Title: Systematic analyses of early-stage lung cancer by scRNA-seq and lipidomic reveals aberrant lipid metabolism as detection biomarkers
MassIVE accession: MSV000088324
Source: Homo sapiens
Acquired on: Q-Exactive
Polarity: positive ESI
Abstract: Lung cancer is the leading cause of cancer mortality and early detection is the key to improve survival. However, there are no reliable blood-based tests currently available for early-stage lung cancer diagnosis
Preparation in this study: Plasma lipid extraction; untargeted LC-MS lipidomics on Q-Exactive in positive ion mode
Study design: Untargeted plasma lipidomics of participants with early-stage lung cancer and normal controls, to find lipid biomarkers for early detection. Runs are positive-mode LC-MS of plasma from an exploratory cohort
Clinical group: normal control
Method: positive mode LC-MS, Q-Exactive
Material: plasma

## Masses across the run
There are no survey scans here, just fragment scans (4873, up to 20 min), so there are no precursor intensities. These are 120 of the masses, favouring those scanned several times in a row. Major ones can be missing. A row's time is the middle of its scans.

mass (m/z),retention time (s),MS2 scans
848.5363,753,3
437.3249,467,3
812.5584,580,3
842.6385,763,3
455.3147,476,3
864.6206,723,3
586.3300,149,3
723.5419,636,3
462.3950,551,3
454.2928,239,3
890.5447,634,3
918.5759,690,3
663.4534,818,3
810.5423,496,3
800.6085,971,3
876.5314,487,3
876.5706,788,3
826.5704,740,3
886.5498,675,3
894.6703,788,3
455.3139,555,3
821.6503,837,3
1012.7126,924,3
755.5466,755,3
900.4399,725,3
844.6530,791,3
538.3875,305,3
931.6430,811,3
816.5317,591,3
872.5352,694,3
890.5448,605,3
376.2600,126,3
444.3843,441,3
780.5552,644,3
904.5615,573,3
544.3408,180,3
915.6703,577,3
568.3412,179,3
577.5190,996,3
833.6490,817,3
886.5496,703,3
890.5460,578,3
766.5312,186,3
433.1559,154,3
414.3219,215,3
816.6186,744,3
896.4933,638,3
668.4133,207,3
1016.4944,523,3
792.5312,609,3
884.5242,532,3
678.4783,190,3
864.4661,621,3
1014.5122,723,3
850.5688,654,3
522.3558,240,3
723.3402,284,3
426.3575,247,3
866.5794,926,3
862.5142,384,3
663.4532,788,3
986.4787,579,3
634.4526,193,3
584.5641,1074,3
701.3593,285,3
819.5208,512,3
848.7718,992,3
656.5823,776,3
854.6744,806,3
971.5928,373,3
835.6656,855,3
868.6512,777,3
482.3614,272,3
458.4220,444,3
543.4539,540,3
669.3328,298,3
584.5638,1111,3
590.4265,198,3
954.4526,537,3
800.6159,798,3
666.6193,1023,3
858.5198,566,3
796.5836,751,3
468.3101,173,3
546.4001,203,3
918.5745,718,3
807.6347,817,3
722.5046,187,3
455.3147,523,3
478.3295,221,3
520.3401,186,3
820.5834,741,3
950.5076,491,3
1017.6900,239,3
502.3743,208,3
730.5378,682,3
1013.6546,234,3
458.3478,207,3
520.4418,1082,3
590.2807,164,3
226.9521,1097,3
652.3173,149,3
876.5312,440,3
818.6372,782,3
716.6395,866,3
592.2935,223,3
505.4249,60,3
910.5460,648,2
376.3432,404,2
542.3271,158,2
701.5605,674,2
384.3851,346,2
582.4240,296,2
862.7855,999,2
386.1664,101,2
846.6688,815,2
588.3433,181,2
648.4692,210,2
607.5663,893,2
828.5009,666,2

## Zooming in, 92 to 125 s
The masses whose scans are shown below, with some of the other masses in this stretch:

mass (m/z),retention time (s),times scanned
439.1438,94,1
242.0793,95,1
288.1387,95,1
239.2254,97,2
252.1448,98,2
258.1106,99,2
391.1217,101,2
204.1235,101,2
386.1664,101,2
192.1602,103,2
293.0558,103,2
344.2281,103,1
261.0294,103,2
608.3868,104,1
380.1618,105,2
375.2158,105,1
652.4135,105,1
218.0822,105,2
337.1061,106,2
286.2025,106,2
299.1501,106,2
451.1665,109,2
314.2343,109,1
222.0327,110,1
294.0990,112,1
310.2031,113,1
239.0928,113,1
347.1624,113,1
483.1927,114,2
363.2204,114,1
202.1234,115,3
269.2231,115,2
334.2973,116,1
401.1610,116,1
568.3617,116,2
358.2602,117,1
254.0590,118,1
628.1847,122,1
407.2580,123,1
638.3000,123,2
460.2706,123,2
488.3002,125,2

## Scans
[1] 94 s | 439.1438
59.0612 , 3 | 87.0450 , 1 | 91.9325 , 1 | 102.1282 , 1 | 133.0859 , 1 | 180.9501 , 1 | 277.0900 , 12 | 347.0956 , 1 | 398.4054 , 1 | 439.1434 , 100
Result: Precursor loses C6H10O5 to 277.0900. Small ions: 102.1282 C6H16N+, 87.0450 C4H7O2+, 59.0612 C2H7N2+. Formula: undetermined. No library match.

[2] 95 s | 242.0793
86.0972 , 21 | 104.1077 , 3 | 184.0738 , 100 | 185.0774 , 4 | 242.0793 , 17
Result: Small ions: 86.0972 C5H12N+. Tentative formulas, best first: C7H17NO6P+, score 0.41. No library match.

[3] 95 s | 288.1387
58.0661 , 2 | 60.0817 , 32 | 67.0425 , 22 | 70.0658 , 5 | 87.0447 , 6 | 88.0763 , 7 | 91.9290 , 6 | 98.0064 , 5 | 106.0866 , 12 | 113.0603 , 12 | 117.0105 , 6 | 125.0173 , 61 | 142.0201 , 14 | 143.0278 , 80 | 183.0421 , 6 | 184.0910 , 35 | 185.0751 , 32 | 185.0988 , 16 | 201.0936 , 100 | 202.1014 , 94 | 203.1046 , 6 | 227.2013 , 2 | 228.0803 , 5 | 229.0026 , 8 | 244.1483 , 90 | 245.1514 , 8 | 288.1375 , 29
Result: Small ions: 106.0866 C4H12NO2+, 88.0763 C4H10NO+, 87.0447 C4H7O2+, 60.0817 C3H10N+. Formula: undetermined. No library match.

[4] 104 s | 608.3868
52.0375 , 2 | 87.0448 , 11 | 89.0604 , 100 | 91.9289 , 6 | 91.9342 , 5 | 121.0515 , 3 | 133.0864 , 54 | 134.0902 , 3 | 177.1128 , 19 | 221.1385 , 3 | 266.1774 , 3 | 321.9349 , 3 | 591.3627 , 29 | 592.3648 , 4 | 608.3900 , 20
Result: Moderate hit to HO-PEG13-OH, OCCOCCOCCOCCOCCOCCOCCOCCOCCOCCOCCOCCOCCO; C26H54O14 as [M+NH4]+. The formula is firmer than the structure.
Peak formulas, by exact mass: 87.0448 C4H7O2+ | 89.0604 C4H9O2+ | 133.0864 C6H13O3+ | 177.1128 C8H17O4+ | 221.1385 C10H21O5+ | 608.3900 C26H58NO14+ (precursor)

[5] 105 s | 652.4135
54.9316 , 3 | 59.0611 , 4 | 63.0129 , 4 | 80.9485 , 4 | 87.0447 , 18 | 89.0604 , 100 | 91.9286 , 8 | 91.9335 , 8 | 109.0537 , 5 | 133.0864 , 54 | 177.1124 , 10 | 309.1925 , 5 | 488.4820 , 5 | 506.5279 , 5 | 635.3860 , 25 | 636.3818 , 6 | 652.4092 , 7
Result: Tentative: HO-PEG14-OH (C28H58O15, [M+NH4]+), C(CO)OCCOCCOCCOCCOCCOCCOCCOCCOCCOCCOCCOCCOCCO, or a close isomer.
Peak formulas, by exact mass: 87.0447 C4H7O2+ | 89.0604 C4H9O2+ | 133.0864 C6H13O3+ | 177.1124 C8H17O4+ | 309.1925 C14H29O7+ | 635.3860 C28H59O15+ (NH3 lost) | 652.4092 C28H62NO15+ (precursor)

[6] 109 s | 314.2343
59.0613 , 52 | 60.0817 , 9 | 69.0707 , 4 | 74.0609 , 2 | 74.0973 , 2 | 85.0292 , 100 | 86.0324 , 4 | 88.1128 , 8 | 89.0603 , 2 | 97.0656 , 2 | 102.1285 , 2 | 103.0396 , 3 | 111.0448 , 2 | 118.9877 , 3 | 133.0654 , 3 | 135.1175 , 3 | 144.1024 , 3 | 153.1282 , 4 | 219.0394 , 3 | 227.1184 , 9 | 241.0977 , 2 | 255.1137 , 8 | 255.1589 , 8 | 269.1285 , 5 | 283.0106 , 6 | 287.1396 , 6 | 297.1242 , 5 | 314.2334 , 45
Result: Fragments are those of a acylcarnitine. Mass fits CAR 10:1, C17H31NO4, as [M+H]+.
Peak formulas, by exact mass: 60.0817 C3H10N+ | 85.0292 C4H5O2+ | 88.1128 C5H14N+ | 153.1282 C10H17O+ (C7H15NO3 lost) | 255.1589 C14H23O4+ (C3H9N lost) | 314.2334 C17H32NO4+ (precursor)

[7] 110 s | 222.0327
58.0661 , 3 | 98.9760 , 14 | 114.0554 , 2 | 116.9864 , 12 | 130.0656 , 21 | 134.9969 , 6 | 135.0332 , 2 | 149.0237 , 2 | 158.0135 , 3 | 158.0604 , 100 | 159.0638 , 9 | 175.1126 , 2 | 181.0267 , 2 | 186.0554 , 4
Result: C11H9ClNO2+; most likely C11H8ClNO2 as [M+H]+. No structure assigned.
Peak formulas, by exact mass: 130.0656 C9H8N+ (C2HClO2 lost) | 158.0604 C10H8NO+ (CHClO lost)

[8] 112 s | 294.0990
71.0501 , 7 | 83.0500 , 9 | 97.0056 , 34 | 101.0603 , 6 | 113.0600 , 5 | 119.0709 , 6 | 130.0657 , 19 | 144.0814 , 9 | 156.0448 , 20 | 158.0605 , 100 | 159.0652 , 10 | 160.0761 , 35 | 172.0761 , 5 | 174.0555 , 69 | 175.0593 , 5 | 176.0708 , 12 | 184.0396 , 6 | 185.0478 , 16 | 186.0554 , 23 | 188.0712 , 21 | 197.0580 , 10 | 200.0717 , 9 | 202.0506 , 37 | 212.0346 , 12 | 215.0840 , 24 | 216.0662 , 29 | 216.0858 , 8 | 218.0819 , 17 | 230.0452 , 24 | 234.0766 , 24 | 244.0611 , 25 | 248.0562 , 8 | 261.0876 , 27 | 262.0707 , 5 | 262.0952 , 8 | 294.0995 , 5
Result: Tentative composition C14H16NO6+.
Peak formulas, by exact mass: 71.0501 C4H7O+ | 83.0500 C5H7O+ | 101.0603 C5H9O2+ (C9H7NO4 lost) | 113.0600 C6H9O2+ (C8H7NO4 lost) | 119.0709 C5H11O3+ (C9H5NO3 lost) | 130.0657 C9H8N+ (C5H8O6 lost) | 144.0814 C10H10N+ (C4H6O6 lost) | 156.0448 C10H6NO+ (C4H10O5 lost) | 158.0605 C10H8NO+ (C4H8O5 lost) | 160.0761 C10H10NO+ (C4H6O5 lost) | 172.0761 C11H10NO+ (C3H6O5 lost) | 174.0555 C10H8NO2+ (C4H8O4 lost) | 176.0708 C10H10NO2+ (C4H6O4 lost) | 184.0396 C11H6NO2+ | 186.0554 C11H8NO2+ (C3H8O4 lost) | 188.0712 C11H10NO2+ (C3H6O4 lost) | 200.0717 C12H10NO2+ (C2H6O4 lost) | 202.0506 C11H8NO3+ (C3H8O3 lost) | 216.0662 C12H10NO3+ (C2H6O3 lost) | 218.0819 C12H12NO3+ (C2H4O3 lost) | 230.0452 C12H8NO4+ | 234.0766 C12H12NO4+ (C2H4O2 lost) | 244.0611 C13H10NO4+ | 248.0562 C12H10NO5+ (C2H6O lost) | 262.0707 C13H12NO5+ (CH4O lost) | 294.0995 C14H16NO6+ (precursor)

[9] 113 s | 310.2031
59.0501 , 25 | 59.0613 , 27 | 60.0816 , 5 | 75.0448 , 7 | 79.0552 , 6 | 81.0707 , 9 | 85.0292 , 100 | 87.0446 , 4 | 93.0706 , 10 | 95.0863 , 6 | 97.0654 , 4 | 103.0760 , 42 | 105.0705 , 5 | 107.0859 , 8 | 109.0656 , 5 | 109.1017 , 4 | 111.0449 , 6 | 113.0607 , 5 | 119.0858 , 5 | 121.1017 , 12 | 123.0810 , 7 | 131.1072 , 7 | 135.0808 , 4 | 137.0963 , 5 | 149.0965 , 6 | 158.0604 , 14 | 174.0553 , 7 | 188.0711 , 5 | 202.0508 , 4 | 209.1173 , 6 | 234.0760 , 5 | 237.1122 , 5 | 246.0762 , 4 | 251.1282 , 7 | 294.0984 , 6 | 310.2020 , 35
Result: [M+H]+ of CAR 10:3, C17H27NO4 (rule-based lipid annotation).
Peak formulas, by exact mass: 59.0501 C3H7O+ | 60.0816 C3H10N+ | 75.0448 C3H7O2+ | 79.0552 C6H7+ | 81.0707 C6H9+ | 85.0292 C4H5O2+ | 87.0446 C4H7O2+ | 93.0706 C7H9+ | 95.0863 C7H11+ | 97.0654 C6H9O+ | 103.0760 C5H11O2+ | 105.0705 C8H9+ | 107.0859 C8H11+ | 109.0656 C7H9O+ | 109.1017 C8H13+ | 111.0449 C6H7O2+ (C11H21NO2 lost) | 113.0607 C6H9O2+ (C11H19NO2 lost) | 119.0858 C9H11+ (C8H17NO4 lost) | 121.1017 C9H13+ (C8H15NO4 lost) | 123.0810 C8H11O+ (C9H17NO3 lost) | 131.1072 C7H15O2+ (C10H13NO2 lost) | 135.0808 C9H11O+ (C8H17NO3 lost) | 137.0963 C9H13O+ (C8H15NO3 lost) | 149.0965 C10H13O+ (C7H15NO3 lost) | 158.0604 C10H8NO+ | 209.1173 C12H17O3+ (C5H11NO lost) | 237.1122 C13H17O4+ (C4H11N lost) | 251.1282 C14H19O4+ (C3H9N lost) | 310.2020 C17H28NO4+ (precursor)

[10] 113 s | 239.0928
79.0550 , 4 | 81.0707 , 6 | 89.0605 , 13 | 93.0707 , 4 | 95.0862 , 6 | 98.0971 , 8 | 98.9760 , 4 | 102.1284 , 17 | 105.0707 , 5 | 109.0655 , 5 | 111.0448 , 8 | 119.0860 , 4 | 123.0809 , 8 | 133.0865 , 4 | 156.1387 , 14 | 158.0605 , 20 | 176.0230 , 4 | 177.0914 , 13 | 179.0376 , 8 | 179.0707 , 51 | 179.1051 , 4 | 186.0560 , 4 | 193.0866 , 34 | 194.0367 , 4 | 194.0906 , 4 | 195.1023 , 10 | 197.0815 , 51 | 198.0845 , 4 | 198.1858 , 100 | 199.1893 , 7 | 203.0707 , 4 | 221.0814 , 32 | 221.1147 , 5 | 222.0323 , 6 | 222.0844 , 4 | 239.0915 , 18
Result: C12H15O5+; most likely C12H14O5 as [M+H]+. No structure assigned.
Peak formulas, by exact mass: 81.0707 C6H9+ (C6H6O5 lost) | 89.0605 C4H9O2+ (C8H6O3 lost) | 93.0707 C7H9+ (C5H6O5 lost) | 95.0862 C7H11+ (C5H4O5 lost) | 105.0707 C8H9+ (C4H6O5 lost) | 109.0655 C7H9O+ (C5H6O4 lost) | 111.0448 C6H7O2+ (C6H8O3 lost) | 119.0860 C9H11+ (C3H4O5 lost) | 123.0809 C8H11O+ (C4H4O4 lost) | 177.0914 C11H13O2+ (CH2O3 lost) | 179.0707 C10H11O3+ (C2H4O2 lost) | 193.0866 C11H13O3+ (CH2O2 lost) | 195.1023 C11H15O3+ (CO2 lost) | 197.0815 C10H13O4+ (C2H2O lost) | 221.0814 C12H13O4+ (H2O lost) | 239.0915 C12H15O5+ (precursor)

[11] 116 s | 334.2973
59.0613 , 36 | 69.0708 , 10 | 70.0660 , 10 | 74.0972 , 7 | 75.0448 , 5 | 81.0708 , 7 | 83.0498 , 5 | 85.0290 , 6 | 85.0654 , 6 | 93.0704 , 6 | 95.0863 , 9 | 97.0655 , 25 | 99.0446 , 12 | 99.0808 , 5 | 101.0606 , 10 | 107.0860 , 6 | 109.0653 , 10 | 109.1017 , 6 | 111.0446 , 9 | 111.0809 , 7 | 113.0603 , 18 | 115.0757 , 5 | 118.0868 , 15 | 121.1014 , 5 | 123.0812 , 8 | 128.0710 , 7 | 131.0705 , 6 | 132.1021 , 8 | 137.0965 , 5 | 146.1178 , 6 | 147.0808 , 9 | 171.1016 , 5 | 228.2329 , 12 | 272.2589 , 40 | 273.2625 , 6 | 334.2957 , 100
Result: Tentative composition C18H40NO4+. This scan alone may not settle the call.
Peak formulas, by exact mass: 69.0708 C5H9+ | 70.0660 C4H8N+ | 74.0972 C4H12N+ | 75.0448 C3H7O2+ | 81.0708 C6H9+ | 83.0498 C5H7O+ | 85.0290 C4H5O2+ | 85.0654 C5H9O+ | 93.0704 C7H9+ | 95.0863 C7H11+ | 97.0655 C6H9O+ | 99.0446 C5H7O2+ | 99.0808 C6H11O+ | 101.0606 C5H9O2+ | 107.0860 C8H11+ | 109.0653 C7H9O+ | 109.1017 C8H13+ | 111.0446 C6H7O2+ | 111.0809 C7H11O+ | 113.0603 C6H9O2+ | 115.0757 C6H11O2+ | 118.0868 C5H12NO2+ | 121.1014 C9H13+ | 123.0812 C8H11O+ | 128.0710 C6H10NO2+ | 131.0705 C6H11O3+ | 132.1021 C6H14NO2+ | 137.0965 C9H13O+ | 146.1178 C7H16NO2+ (C11H24O2 lost) | 171.1016 C9H15O3+ | 228.2329 C14H30NO+ (C4H10O3 lost) | 272.2589 C16H34NO2+ (C2H6O2 lost) | 334.2957 C18H40NO4+ (precursor)

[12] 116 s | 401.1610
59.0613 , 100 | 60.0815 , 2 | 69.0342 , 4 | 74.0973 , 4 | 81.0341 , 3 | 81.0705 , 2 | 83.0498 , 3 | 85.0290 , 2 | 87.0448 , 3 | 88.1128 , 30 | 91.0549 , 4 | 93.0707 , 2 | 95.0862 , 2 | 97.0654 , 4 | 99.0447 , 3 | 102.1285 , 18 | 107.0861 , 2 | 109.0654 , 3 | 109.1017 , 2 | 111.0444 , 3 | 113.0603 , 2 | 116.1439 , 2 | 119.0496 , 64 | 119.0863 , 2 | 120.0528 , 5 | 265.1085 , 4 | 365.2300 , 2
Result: C22H25O7+; most likely C22H24O7 as [M+H]+. No structure assigned. Much of the strong signal is not assigned to this ion.

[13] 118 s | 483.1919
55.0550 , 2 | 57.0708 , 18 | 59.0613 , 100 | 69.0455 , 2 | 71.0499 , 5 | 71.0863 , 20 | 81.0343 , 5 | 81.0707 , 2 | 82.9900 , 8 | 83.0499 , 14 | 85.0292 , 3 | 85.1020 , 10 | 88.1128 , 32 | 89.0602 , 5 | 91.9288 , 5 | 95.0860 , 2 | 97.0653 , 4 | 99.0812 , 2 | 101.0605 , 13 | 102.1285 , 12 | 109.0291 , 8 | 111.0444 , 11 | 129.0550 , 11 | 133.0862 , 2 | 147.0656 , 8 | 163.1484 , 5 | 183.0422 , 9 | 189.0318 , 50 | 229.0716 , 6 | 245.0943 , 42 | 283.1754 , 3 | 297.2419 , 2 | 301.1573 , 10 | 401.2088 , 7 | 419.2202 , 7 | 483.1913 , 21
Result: Small ions: 102.1285 C6H16N+, 89.0602 C4H9O2+, 88.1128 C5H14N+, 85.1020 C6H13+, 71.0863 C5H11+, 59.0613 C2H7N2+, 57.0708 C4H9+. Formula: undetermined. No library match.

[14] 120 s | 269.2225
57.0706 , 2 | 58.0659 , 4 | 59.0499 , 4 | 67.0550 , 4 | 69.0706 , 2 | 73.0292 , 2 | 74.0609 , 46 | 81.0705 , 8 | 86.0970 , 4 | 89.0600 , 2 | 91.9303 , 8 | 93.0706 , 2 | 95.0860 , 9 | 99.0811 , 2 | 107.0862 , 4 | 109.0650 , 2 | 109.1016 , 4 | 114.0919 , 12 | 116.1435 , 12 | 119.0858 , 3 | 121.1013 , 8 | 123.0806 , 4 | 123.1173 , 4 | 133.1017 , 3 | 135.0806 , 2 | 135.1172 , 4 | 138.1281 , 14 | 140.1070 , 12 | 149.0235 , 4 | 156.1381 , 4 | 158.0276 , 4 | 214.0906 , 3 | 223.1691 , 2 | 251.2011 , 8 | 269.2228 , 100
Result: Tentative composition C15H29N2O2+. This ion alone may not settle the call.
Peak formulas, by exact mass: 57.0706 C4H9+ | 58.0659 C3H8N+ | 59.0499 C3H7O+ | 67.0550 C5H7+ | 69.0706 C5H9+ | 73.0292 C3H5O2+ (C12H24N2 lost) | 74.0609 C3H8NO+ (C12H21NO lost) | 81.0705 C6H9+ (C9H20N2O2 lost) | 86.0970 C5H12N+ (C10H17NO2 lost) | 93.0706 C7H9+ (C8H20N2O2 lost) | 95.0860 C7H11+ (C8H18N2O2 lost) | 99.0811 C6H11O+ (C9H18N2O lost) | 107.0862 C8H11+ (C7H18N2O2 lost) | 109.1016 C8H13+ (C7H16N2O2 lost) | 114.0919 C6H12NO+ (C9H17NO lost) | 116.1435 C7H18N+ (C8H11NO2 lost) | 119.0858 C9H11+ | 121.1013 C9H13+ (C6H16N2O2 lost) | 123.0806 C8H11O+ (C7H18N2O lost) | 123.1173 C9H15+ (C6H14N2O2 lost) | 133.1017 C10H13+ | 135.0806 C9H11O+ | 135.1172 C10H15+ (C5H14N2O2 lost) | 138.1281 C9H16N+ (C6H13NO2 lost) | 140.1070 C8H14NO+ (C7H15NO lost) | 156.1381 C9H18NO+ (C6H11NO lost) | 223.1691 C14H23O2+ (CH6N2 lost) | 269.2228 C15H29N2O2+ (precursor)

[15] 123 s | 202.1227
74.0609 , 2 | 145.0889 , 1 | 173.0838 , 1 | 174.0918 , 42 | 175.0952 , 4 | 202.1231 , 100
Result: Tentatively 6-ethoxy-2,4-dimethylquinoline, CCOc1ccc2nc(C)cc(C)c2c1 (C13H15NO, [M+H]+).
Candidates for C13H15NO [M+H]+, with the chance of each: 6-ethoxy-2,4-dimethylquinoline, CCOc1ccc2nc(C)cc(C)c2c1 0.66 | something else 0.34
Peak formulas, by exact mass: 74.0609 C3H8NO+ (C10H8 lost) | 174.0918 C11H12NO+ (C2H4 lost) | 202.1231 C13H16NO+ (precursor)

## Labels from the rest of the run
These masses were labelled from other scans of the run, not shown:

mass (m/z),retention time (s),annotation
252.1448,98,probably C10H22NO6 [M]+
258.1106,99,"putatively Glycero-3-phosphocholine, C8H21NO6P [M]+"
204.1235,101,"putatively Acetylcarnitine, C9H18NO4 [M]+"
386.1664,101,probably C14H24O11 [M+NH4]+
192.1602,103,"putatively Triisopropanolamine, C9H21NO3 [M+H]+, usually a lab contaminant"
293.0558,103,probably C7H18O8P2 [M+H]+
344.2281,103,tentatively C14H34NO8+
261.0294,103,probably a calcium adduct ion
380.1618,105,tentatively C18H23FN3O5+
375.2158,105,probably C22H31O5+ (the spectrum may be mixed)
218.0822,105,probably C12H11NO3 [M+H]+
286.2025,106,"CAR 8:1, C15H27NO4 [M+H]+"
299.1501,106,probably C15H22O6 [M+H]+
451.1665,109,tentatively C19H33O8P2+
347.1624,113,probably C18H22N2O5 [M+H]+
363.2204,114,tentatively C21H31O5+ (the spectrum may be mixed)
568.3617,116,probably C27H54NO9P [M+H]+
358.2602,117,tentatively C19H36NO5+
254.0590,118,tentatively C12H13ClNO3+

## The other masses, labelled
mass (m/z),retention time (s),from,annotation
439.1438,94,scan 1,no label
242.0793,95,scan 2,no label
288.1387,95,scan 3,no label
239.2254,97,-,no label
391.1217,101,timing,probably [M+Na]+ of the molecule that gives 386.1664 (C14H24O11)
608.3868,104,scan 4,"tentatively HO-PEG13-OH or an isomer, C26H54O14 [M+NH4]+, usually a lab contaminant"
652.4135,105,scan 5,"tentatively HO-PEG14-OH or an isomer, C28H58O15 [M+NH4]+, usually a lab contaminant"
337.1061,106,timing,probably [M+K]+ of the molecule that gives 299.1501 (C15H22O6)
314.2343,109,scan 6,"CAR 10:1, C17H31NO4 [M+H]+"
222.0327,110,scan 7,probably C11H8ClNO2 [M+H]+
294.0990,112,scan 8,tentatively C14H16NO6+
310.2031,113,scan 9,"CAR 10:3, C17H27NO4 [M+H]+"
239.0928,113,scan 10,probably C12H14O5 [M+H]+
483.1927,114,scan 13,no label
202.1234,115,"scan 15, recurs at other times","tentatively 6-ethoxy-2,4-dimethylquinoline, C13H15NO [M+H]+ (perhaps background, or a peak's tail)"
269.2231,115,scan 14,tentatively C15H29N2O2+
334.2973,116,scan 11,tentatively C18H40NO4+
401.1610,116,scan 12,probably C22H24O7 [M+H]+ (the spectrum may be mixed)
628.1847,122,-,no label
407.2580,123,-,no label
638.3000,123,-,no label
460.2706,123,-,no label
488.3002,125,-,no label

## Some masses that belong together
- At 101 s, 2 masses probably come from one molecule, C14H24O11: 386.1664 [M+NH4]+ and 391.1217 [M+Na]+.
- At 106 s, 2 masses probably come from one molecule, C15H22O6: 299.1501 [M+H]+ and 337.1061 [M+K]+.